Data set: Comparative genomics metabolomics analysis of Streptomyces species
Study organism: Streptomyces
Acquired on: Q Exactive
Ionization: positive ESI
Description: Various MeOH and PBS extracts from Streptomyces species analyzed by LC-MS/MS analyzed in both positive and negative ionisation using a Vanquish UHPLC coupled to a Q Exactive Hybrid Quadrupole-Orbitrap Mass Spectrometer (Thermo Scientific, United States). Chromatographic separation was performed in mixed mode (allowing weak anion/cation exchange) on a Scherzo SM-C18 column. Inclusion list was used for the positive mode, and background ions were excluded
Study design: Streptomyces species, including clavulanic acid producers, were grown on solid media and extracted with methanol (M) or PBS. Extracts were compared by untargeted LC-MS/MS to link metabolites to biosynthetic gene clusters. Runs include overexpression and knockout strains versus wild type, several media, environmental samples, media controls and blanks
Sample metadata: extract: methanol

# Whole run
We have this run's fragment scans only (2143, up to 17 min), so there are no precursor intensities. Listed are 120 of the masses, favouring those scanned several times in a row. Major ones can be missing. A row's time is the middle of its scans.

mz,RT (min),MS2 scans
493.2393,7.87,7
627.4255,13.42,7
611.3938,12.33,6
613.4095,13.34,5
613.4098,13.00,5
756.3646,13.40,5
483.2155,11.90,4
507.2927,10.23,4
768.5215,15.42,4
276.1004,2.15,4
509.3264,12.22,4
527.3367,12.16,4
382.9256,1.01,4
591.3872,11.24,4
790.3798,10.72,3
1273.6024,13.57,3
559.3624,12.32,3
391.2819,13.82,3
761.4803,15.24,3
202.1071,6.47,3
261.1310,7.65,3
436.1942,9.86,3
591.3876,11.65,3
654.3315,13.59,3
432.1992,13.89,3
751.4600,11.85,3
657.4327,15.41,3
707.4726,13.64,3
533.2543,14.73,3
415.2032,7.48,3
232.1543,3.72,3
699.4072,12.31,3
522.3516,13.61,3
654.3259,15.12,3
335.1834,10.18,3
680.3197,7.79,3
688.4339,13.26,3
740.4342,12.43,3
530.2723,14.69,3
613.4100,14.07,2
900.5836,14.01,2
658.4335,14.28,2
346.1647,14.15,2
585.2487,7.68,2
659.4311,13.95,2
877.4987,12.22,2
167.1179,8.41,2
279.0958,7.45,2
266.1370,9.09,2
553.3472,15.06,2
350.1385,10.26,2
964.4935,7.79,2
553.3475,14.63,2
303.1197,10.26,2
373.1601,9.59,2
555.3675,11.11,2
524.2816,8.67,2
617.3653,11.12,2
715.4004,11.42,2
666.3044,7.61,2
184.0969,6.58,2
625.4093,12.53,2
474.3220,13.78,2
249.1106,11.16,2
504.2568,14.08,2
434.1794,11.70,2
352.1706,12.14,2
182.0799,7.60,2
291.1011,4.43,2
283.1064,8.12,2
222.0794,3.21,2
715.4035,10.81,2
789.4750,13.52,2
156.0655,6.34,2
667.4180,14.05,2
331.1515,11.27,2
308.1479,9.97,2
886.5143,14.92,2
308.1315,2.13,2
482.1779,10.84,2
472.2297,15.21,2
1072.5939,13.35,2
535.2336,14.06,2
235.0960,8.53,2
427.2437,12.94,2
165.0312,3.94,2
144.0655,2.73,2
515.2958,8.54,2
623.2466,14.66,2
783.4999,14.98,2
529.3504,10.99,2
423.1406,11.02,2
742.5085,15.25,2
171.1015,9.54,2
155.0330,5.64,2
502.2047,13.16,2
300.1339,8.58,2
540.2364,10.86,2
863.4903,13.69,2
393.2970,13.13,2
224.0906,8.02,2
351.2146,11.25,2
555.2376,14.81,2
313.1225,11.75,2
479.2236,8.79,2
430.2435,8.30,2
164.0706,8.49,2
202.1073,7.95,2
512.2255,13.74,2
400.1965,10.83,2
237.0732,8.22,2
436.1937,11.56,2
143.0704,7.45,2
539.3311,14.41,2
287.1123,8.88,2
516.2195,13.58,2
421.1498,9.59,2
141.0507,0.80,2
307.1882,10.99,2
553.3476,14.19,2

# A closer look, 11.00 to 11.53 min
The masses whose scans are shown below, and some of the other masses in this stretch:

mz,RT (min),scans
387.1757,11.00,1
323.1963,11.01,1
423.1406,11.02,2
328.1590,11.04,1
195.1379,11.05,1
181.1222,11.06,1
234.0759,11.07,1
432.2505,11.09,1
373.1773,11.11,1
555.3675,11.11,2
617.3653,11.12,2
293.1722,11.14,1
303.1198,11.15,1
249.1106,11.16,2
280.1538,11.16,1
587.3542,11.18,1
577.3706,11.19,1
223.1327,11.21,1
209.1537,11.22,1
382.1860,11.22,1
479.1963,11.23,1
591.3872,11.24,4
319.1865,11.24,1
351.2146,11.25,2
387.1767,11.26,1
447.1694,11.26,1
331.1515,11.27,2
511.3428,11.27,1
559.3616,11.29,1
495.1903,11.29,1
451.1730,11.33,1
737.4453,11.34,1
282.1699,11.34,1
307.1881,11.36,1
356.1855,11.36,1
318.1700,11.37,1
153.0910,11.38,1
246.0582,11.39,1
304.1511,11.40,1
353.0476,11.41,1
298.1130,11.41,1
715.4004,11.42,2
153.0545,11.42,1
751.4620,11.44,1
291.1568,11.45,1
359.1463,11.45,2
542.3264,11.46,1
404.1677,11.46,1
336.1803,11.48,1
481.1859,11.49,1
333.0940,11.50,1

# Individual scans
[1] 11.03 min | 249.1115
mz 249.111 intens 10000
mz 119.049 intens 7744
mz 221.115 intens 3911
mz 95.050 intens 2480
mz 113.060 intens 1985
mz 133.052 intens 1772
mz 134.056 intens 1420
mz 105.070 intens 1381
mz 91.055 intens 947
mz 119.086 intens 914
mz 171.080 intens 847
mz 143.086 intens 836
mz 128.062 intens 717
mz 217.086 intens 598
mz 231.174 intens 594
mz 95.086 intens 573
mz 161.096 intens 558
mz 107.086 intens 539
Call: Low-mass fragments fit 143.086 C11H11+, 119.086 C9H11+, 113.060 C6H9O2+, 107.086 C8H11+, 105.070 C8H9+, 95.086 C7H11+, 95.050 C6H7O+, 91.055 C7H7+. Formula: undetermined. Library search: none.

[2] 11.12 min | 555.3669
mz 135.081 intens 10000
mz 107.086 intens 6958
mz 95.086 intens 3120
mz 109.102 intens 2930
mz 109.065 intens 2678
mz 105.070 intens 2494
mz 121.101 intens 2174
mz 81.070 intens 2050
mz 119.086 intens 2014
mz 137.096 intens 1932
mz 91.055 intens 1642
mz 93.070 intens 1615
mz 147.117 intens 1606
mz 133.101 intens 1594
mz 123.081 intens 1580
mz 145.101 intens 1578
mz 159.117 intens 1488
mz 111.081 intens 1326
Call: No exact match. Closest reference: Cucurbitacin IIb, CC(C)(O)CCC(=O)C(C)(O)C1C(O)CC2(C)C3CC=C4C(CC(O)C(O)C4(C)C)C3(C)C(=O)CC12C ([M+H-2H2O]+ 485.3262), shifted by +70.0419 (+C4H6O). Ion formula C34H51O6+. The link is tentative.
Assigned peaks: 159.117 C12H15+ | 147.117 C11H15+ | 145.101 C11H13+ | 137.096 C9H13O+ | 135.081 C9H11O+ | 133.101 C10H13+ | 123.081 C8H11O+ | 121.101 C9H13+ | 119.086 C9H11+ | 111.081 C7H11O+ | 109.102 C8H13+ | 109.065 C7H9O+ | 107.086 C8H11+ | 105.070 C8H9+ | 95.086 C7H11+ | 93.070 C7H9+ | 91.055 C7H7+ | 81.070 C6H9+

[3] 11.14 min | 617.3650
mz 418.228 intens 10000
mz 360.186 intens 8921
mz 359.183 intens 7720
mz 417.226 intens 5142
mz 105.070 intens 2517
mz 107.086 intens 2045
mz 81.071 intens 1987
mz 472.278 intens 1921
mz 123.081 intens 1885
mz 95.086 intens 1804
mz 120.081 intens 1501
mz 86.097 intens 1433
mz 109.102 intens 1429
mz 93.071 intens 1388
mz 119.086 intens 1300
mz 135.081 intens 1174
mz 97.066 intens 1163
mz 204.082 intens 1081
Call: Low-mass fragments fit 135.081 C9H11O+, 123.081 C8H11O+, 120.081 C8H10N+, 119.086 C9H11+, 109.102 C8H13+, 107.086 C8H11+, 105.070 C8H9+, 95.086 C7H11+, 93.071 C7H9+, 86.097 C5H12N+, 81.071 C6H9+. Ranked ion formulas (unconfirmed): C30H53N2O11+, score 0.21. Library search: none.

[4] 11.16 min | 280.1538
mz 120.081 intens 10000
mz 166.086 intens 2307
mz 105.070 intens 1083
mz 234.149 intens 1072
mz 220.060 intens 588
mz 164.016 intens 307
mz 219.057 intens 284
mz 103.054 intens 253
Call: Composition C15H22NO4+; not identified further. Confidence 1.00.
Assigned peaks: 234.149 C14H20NO2+ loss of CH2O2 | 166.086 C9H12NO2+ | 120.081 C8H10N+ | 105.070 C8H9+

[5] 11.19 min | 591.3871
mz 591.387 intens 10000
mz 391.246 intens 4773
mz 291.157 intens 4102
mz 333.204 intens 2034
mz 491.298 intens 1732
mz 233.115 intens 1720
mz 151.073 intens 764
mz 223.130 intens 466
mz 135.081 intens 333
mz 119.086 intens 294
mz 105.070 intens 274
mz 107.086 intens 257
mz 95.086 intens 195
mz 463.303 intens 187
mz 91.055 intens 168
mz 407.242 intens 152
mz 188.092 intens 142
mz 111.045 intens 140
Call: Low-mass fragments fit 135.081 C9H11O+, 119.086 C9H11+, 107.086 C8H11+, 105.070 C8H9+. Ranked ion formulas (unconfirmed): C32H56NaO8+, score 0.21. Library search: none.

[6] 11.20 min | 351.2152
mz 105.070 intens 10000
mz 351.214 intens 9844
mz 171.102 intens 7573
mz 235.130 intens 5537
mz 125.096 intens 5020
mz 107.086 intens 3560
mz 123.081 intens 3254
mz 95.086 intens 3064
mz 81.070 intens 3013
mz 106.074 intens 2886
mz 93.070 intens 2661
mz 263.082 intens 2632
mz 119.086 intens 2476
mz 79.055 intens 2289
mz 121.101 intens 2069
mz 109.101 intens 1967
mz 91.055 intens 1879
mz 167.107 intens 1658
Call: Low-mass fragments fit 171.102 C9H15O3+, 125.096 C8H13O+, 123.081 C8H11O+, 121.101 C9H13+, 119.086 C9H11+, 109.101 C8H13+, 107.086 C8H11+, 105.070 C8H9+, 95.086 C7H11+, 93.070 C7H9+, 91.055 C7H7+, 81.070 C6H9+, 79.055 C6H7+. Formula: undetermined. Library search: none.

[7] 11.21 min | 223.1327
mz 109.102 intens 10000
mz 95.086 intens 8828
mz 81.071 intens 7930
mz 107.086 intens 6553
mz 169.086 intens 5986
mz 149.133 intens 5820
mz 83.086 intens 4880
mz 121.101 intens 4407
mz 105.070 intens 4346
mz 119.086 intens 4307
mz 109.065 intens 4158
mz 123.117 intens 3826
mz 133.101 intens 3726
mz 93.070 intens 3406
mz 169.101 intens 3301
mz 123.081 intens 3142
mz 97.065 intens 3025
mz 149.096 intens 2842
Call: Composition C13H19O3+; not identified further. Confidence 0.99.
Assigned peaks: 169.101 C13H13+ loss of 3 H2O | 169.086 C9H13O3+ loss of C4H6 | 149.133 C11H17+ loss of C2H2O3 | 149.096 C10H13O+ loss of C3H6O2 | 133.101 C10H13+ loss of C3H6O3 | 123.117 C9H15+ | 123.081 C8H11O+ | 121.101 C9H13+ | 119.086 C9H11+ | 109.102 C8H13+ | 109.065 C7H9O+ | 107.086 C8H11+ | 105.070 C8H9+ | 97.065 C6H9O+ | 95.086 C7H11+ | 93.070 C7H9+ | 83.086 C6H11+ | 81.071 C6H9+

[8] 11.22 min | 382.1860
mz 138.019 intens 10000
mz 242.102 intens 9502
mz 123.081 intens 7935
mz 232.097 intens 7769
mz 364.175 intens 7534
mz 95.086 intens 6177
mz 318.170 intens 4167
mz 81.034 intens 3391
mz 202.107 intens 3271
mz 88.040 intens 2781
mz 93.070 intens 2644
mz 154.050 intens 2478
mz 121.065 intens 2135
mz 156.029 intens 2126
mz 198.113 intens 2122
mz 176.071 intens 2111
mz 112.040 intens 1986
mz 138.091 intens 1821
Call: Likely formula C19H27NO7 ([M+H]+, ion C19H28NO7+). Confidence 0.97.
Assigned peaks: 364.175 C19H26NO6+ loss of H2O | 318.170 C18H24NO4+ loss of CH2O2 + H2O | 242.102 C11H16NO5+ | 232.097 C13H14NO3+ | 202.107 C9H16NO4+ | 198.113 C10H16NO3+ | 176.071 C10H10NO2+ | 156.029 C6H6NO4+ | 154.050 C7H8NO3+ | 138.091 C8H12NO+ | 138.019 C6H4NO3+ | 123.081 C8H11O+ | 121.065 C8H9O+ | 112.040 C5H6NO2+ | 95.086 C7H11+ | 93.070 C7H9+ | 88.040 C3H6NO2+ | 81.034 C5H5O+

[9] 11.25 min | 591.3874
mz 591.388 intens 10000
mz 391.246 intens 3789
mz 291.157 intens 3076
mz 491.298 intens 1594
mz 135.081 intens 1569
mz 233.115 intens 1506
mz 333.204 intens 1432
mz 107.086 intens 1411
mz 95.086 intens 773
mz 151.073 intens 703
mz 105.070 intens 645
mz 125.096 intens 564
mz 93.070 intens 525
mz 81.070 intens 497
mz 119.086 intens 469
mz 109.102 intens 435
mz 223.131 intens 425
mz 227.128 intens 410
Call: Low-mass fragments fit 135.081 C9H11O+, 125.096 C8H13O+, 119.086 C9H11+, 109.102 C8H13+, 107.086 C8H11+, 105.070 C8H9+, 95.086 C7H11+, 93.070 C7H9+, 81.070 C6H9+. Ranked ion formulas (unconfirmed): C32H56NaO8+, score 0.33. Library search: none.

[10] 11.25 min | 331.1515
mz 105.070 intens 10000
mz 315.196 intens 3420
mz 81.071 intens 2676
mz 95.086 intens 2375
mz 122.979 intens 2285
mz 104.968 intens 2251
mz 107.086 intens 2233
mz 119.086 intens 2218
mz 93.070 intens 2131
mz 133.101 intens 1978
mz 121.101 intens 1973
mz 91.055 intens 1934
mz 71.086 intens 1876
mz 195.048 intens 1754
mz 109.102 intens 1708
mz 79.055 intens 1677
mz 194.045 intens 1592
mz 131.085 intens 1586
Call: Likely formula C17H24O5 ([M+Na]+, ion C17H24NaO5+). Confidence 0.94.
Assigned peaks: 133.101 C10H13+ | 131.085 C10H11+ | 121.101 C9H13+ | 119.086 C9H11+ | 109.102 C8H13+ | 107.086 C8H11+ | 105.070 C8H9+ | 95.086 C7H11+ | 93.070 C7H9+ | 91.055 C7H7+ | 81.071 C6H9+ | 79.055 C6H7+ | 71.086 C5H11+

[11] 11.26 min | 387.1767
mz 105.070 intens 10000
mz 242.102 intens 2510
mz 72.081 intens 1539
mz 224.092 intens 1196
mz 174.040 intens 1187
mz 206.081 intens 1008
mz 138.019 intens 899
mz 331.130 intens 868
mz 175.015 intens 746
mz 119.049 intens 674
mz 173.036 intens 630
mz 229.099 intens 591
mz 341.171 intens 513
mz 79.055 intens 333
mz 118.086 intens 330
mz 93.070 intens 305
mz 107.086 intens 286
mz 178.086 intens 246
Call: Ranked ion formulas (unconfirmed): C17H27N2O8+, score 0.82. Top candidate: [M+H]+ of C17H26N2O8. Under C17H27N2O8+: peaks explained: 341.171 C16H25N2O6+, 242.102 C11H16NO5+, 224.092 C11H14NO4+, 206.081 C11H12NO3+, 174.040 C6H8NO5+, 138.019 C6H4NO3+, 119.049 C8H7O+, 105.070 C8H9+, 72.081 C4H10N+. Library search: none.

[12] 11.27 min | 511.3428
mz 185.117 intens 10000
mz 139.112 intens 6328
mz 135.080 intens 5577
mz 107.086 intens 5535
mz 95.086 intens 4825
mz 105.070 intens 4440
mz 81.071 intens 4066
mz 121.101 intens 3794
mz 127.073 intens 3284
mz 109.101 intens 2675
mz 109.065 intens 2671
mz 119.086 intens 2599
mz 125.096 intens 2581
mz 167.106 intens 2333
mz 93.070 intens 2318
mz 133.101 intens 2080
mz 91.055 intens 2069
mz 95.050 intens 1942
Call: Composition C32H47O5+; not identified further. Confidence 1.00.
Assigned peaks: 185.117 C10H17O3+ | 167.106 C10H15O2+ | 139.112 C9H15O+ | 135.080 C9H11O+ | 133.101 C10H13+ | 125.096 C8H13O+ | 121.101 C9H13+ | 119.086 C9H11+ | 109.101 C8H13+ | 109.065 C7H9O+ | 107.086 C8H11+ | 105.070 C8H9+ | 95.086 C7H11+ | 95.050 C6H7O+ | 93.070 C7H9+ | 91.055 C7H7+ | 81.071 C6H9+

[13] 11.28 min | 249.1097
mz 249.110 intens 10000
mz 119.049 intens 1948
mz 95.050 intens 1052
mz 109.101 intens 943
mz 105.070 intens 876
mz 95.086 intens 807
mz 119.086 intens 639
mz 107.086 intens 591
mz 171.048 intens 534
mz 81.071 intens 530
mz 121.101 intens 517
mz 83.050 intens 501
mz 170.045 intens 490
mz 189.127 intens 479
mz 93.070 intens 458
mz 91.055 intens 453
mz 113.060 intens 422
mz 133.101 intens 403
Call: Likely formula C12H18O4 ([M+Na]+, ion C12H18NaO4+). Confidence 0.97.
Assigned peaks: 249.110 C12H18NaO4+ (precursor) | 133.101 C10H13+ | 121.101 C9H13+ | 119.086 C9H11+ | 119.049 C8H7O+ | 113.060 C6H9O2+ | 109.101 C8H13+ | 107.086 C8H11+ | 105.070 C8H9+ | 95.086 C7H11+ | 95.050 C6H7O+ | 93.070 C7H9+ | 91.055 C7H7+ | 83.050 C5H7O+ | 81.071 C6H9+

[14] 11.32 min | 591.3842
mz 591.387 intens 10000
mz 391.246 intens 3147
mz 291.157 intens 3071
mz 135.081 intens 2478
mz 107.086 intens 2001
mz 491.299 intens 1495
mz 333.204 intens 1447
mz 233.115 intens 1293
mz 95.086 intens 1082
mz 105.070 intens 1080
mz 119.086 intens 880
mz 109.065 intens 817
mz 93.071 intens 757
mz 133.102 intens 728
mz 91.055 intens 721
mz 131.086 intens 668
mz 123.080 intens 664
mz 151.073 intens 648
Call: Likely formula C32H56O8 ([M+Na]+, ion C32H56NaO8+). A better scan would help confirm this. Confidence 0.78.
Assigned peaks: 591.387 C32H56NaO8+ (precursor) | 491.299 C26H44NaO7+ | 391.246 C21H36NaO5+ | 333.204 C18H30NaO4+ | 291.157 C15H24NaO4+ | 233.115 C12H18NaO3+ | 151.073 C7H12NaO2+ | 135.081 C9H11O+ | 133.102 C10H13+ | 131.086 C10H11+ | 123.080 C8H11O+ | 119.086 C9H11+ | 109.065 C7H9O+ | 107.086 C8H11+ | 105.070 C8H9+ | 95.086 C7H11+ | 93.071 C7H9+ | 91.055 C7H7+

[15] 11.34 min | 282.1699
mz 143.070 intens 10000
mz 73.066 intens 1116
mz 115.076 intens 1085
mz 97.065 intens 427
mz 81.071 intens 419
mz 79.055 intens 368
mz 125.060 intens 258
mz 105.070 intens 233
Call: Composition C15H24NO4+; not identified further. Confidence 1.00.
Assigned peaks: 143.070 C7H11O3+ | 115.076 C6H11O2+ | 97.065 C6H9O+ | 81.071 C6H9+ | 73.066 C4H9O+

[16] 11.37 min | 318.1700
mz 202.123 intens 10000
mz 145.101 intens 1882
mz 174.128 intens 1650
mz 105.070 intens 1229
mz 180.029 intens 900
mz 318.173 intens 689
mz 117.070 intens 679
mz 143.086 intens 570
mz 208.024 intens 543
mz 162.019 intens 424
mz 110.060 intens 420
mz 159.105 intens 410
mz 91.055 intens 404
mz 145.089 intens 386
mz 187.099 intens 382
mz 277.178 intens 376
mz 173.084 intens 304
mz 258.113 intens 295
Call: Composition C18H24NO4+; not identified further. Confidence 0.98.
Assigned peaks: 318.173 C18H24NO4+ (precursor) | 202.123 C13H16NO+ | 180.029 C8H6NO4+ | 174.128 C12H16N+ | 145.101 C11H13+ | 143.086 C11H11+ | 117.070 C9H9+ | 110.060 C6H8NO+ | 105.070 C8H9+ | 91.055 C7H7+

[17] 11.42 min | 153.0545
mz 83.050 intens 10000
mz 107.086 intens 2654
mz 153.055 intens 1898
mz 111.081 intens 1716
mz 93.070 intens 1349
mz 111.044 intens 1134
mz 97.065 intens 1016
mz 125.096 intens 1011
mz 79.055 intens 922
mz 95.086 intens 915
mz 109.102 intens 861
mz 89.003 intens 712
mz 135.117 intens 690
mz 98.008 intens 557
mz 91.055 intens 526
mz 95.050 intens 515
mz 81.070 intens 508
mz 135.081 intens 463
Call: Composition C8H9O3+; not identified further. Confidence 1.00.
Assigned peaks: 153.055 C8H9O3+ (precursor) | 111.044 C6H7O2+ loss of C2H2O | 97.065 C6H9O+ loss of C2O2 | 95.050 C6H7O+ loss of C2H2O2 | 91.055 C7H7+ loss of CH2O3 | 83.050 C5H7O+ loss of C3H2O2 | 81.070 C6H9+ loss of C2O3 | 79.055 C6H7+ loss of C2H2O3

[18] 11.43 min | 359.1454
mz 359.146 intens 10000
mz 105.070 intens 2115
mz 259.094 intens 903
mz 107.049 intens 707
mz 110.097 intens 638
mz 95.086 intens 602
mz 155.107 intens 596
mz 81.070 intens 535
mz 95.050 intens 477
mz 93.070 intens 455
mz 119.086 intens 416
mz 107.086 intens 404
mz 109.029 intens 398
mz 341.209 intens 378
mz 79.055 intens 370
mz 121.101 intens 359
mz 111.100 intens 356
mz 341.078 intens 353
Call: Low-mass fragments fit 121.101 C9H13+, 119.086 C9H11+, 110.097 C7H12N+, 109.029 C6H5O2+, 107.086 C8H11+, 107.049 C7H7O+, 105.070 C8H9+, 95.086 C7H11+, 95.050 C6H7O+, 93.070 C7H9+, 81.070 C6H9+, 79.055 C6H7+. Ranked ion formulas (unconfirmed): C15H23N2O8+, score 0.17. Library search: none.

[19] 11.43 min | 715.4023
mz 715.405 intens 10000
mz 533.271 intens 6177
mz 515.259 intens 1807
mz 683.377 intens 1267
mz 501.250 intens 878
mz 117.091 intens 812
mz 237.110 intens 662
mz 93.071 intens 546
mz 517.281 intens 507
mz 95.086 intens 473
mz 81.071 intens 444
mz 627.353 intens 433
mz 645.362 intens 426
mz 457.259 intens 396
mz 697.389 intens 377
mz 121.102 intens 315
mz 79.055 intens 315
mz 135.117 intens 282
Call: Ion formula probably C38H60NaO11+. A better scan would help confirm this.

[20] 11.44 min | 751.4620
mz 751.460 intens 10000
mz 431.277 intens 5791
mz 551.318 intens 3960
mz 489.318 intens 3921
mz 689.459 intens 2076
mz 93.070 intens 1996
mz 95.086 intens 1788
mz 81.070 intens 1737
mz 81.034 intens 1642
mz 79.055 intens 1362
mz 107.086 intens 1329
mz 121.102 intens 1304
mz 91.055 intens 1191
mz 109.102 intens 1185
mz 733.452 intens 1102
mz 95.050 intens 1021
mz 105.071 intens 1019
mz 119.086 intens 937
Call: Ion formula probably C41H67O12+. Confidence 0.82.
Assigned peaks: 751.460 C41H67O12+ (precursor) | 733.452 C41H65O11+ loss of H2O | 121.102 C9H13+ | 119.086 C9H11+ | 109.102 C8H13+ | 107.086 C8H11+ | 105.071 C8H9+ | 95.086 C7H11+ | 95.050 C6H7O+ | 93.070 C7H9+ | 91.055 C7H7+ | 81.070 C6H9+ | 81.034 C5H5O+ | 79.055 C6H7+

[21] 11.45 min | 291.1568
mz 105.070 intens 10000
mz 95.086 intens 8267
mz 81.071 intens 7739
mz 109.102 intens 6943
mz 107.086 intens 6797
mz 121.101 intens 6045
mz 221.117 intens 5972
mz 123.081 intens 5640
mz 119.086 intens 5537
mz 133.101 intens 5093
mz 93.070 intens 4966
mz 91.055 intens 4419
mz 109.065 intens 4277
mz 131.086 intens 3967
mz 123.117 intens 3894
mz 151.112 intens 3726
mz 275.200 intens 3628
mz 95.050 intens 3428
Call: Low-mass fragments fit 133.101 C10H13+, 123.117 C9H15+, 123.081 C8H11O+, 121.101 C9H13+, 119.086 C9H11+, 109.102 C8H13+, 109.065 C7H9O+, 107.086 C8H11+, 105.070 C8H9+, 95.086 C7H11+, 95.050 C6H7O+, 93.070 C7H9+, 91.055 C7H7+, 81.071 C6H9+. Formula: undetermined. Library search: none.

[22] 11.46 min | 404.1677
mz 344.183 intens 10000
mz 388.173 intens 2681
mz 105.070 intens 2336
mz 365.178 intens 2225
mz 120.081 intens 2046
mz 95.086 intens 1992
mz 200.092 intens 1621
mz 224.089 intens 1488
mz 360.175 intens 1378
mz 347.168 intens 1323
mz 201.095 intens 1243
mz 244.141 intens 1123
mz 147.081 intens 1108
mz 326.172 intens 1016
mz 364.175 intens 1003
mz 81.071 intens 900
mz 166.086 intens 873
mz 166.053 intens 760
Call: Low-mass fragments fit 120.081 C8H10N+, 105.070 C8H9+, 95.086 C7H11+, 81.071 C6H9+. Formula: undetermined. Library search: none.

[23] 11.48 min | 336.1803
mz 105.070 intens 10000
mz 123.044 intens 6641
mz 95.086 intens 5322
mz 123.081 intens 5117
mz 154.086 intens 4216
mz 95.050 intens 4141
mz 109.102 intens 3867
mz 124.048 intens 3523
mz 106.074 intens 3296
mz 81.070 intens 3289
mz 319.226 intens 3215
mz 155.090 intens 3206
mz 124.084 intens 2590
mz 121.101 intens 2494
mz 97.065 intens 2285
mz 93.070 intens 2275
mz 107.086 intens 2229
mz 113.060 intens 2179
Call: Ion formula probably C18H26NO5+. Confidence 0.61.
Assigned peaks: 154.086 C8H12NO2+ | 123.081 C8H11O+ | 123.044 C7H7O2+ | 121.101 C9H13+ | 113.060 C6H9O2+ | 109.102 C8H13+ | 107.086 C8H11+ | 105.070 C8H9+ | 97.065 C6H9O+ | 95.086 C7H11+ | 95.050 C6H7O+ | 93.070 C7H9+ | 81.070 C6H9+

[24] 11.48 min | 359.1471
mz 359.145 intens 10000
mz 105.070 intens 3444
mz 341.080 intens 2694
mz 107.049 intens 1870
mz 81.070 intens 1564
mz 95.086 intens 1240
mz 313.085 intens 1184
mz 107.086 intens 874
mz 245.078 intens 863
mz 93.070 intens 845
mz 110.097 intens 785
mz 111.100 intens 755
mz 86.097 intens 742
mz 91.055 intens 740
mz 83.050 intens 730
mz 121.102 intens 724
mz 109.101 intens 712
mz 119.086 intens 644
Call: Low-mass fragments fit 121.102 C9H13+, 119.086 C9H11+, 110.097 C7H12N+, 109.101 C8H13+, 107.086 C8H11+, 107.049 C7H7O+, 105.070 C8H9+, 95.086 C7H11+, 93.070 C7H9+, 91.055 C7H7+, 86.097 C5H12N+, 83.050 C5H7O+, 81.070 C6H9+. Formula: undetermined. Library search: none.

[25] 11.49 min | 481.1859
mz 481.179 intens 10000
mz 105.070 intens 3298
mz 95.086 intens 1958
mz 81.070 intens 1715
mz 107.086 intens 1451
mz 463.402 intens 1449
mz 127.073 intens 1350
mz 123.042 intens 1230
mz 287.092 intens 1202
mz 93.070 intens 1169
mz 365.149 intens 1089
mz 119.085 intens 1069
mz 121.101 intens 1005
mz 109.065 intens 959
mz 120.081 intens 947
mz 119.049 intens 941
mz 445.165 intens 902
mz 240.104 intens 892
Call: Neutral losses: 2 H2O to 445.165. Low-mass fragments fit 121.101 C9H13+, 120.081 C8H10N+, 119.085 C9H11+, 107.086 C8H11+, 105.070 C8H9+, 95.086 C7H11+, 93.070 C7H9+, 81.070 C6H9+. Formula: undetermined. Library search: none.

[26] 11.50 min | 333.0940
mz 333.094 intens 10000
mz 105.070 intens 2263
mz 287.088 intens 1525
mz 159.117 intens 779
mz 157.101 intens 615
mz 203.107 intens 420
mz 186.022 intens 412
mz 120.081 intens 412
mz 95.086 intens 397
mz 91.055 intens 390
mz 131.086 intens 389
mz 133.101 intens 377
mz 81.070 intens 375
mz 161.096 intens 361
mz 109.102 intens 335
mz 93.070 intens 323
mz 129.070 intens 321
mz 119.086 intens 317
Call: Neutral losses: CH2O2 to 287.088. Low-mass fragments fit 133.101 C10H13+, 131.086 C10H11+, 129.070 C10H9+, 120.081 C8H10N+, 119.086 C9H11+, 109.102 C8H13+, 105.070 C8H9+, 95.086 C7H11+, 93.070 C7H9+, 91.055 C7H7+, 81.070 C6H9+. Ranked ion formulas (unconfirmed): C12H17N2O9+, score 0.50; C13H21N2O4S2+, score 0.33. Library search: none.

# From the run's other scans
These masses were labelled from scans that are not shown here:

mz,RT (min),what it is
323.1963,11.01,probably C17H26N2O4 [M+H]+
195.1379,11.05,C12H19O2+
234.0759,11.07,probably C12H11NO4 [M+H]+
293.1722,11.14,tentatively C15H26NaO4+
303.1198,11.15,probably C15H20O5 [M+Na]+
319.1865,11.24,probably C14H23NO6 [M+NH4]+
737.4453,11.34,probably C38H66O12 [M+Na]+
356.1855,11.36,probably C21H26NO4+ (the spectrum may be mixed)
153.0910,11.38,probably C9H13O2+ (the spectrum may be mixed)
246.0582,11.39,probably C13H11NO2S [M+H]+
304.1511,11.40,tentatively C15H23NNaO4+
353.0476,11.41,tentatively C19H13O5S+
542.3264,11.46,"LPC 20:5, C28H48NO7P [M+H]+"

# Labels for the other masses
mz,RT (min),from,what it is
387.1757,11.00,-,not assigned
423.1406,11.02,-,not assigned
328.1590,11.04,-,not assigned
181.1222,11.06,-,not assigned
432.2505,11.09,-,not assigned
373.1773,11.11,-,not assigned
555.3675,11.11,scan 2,C34H51O6+
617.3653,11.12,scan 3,not assigned
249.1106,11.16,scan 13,probably C12H18O4 [M+Na]+
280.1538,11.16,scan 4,C15H22NO4+
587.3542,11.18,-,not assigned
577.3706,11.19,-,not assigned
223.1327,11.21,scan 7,C13H19O3+
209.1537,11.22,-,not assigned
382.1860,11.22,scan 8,probably C19H27NO7 [M+H]+
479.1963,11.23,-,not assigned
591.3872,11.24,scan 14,probably C32H56O8 [M+Na]+
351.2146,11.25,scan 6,not assigned
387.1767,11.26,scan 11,not assigned
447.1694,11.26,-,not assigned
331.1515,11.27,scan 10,probably C17H24O5 [M+Na]+
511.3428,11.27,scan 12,C32H47O5+
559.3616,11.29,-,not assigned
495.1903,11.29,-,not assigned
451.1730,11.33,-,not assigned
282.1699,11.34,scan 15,C15H24NO4+
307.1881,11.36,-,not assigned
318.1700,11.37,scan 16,C18H24NO4+
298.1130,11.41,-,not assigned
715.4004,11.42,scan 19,tentatively C38H60NaO11+
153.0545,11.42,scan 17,C8H9O3+
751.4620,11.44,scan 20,tentatively C41H67O12+
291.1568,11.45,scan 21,not assigned
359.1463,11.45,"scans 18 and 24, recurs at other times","not assigned (perhaps background, or a peak's tail)"
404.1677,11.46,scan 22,not assigned
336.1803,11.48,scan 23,tentatively C18H26NO5+
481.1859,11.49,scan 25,not assigned
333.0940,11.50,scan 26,not assigned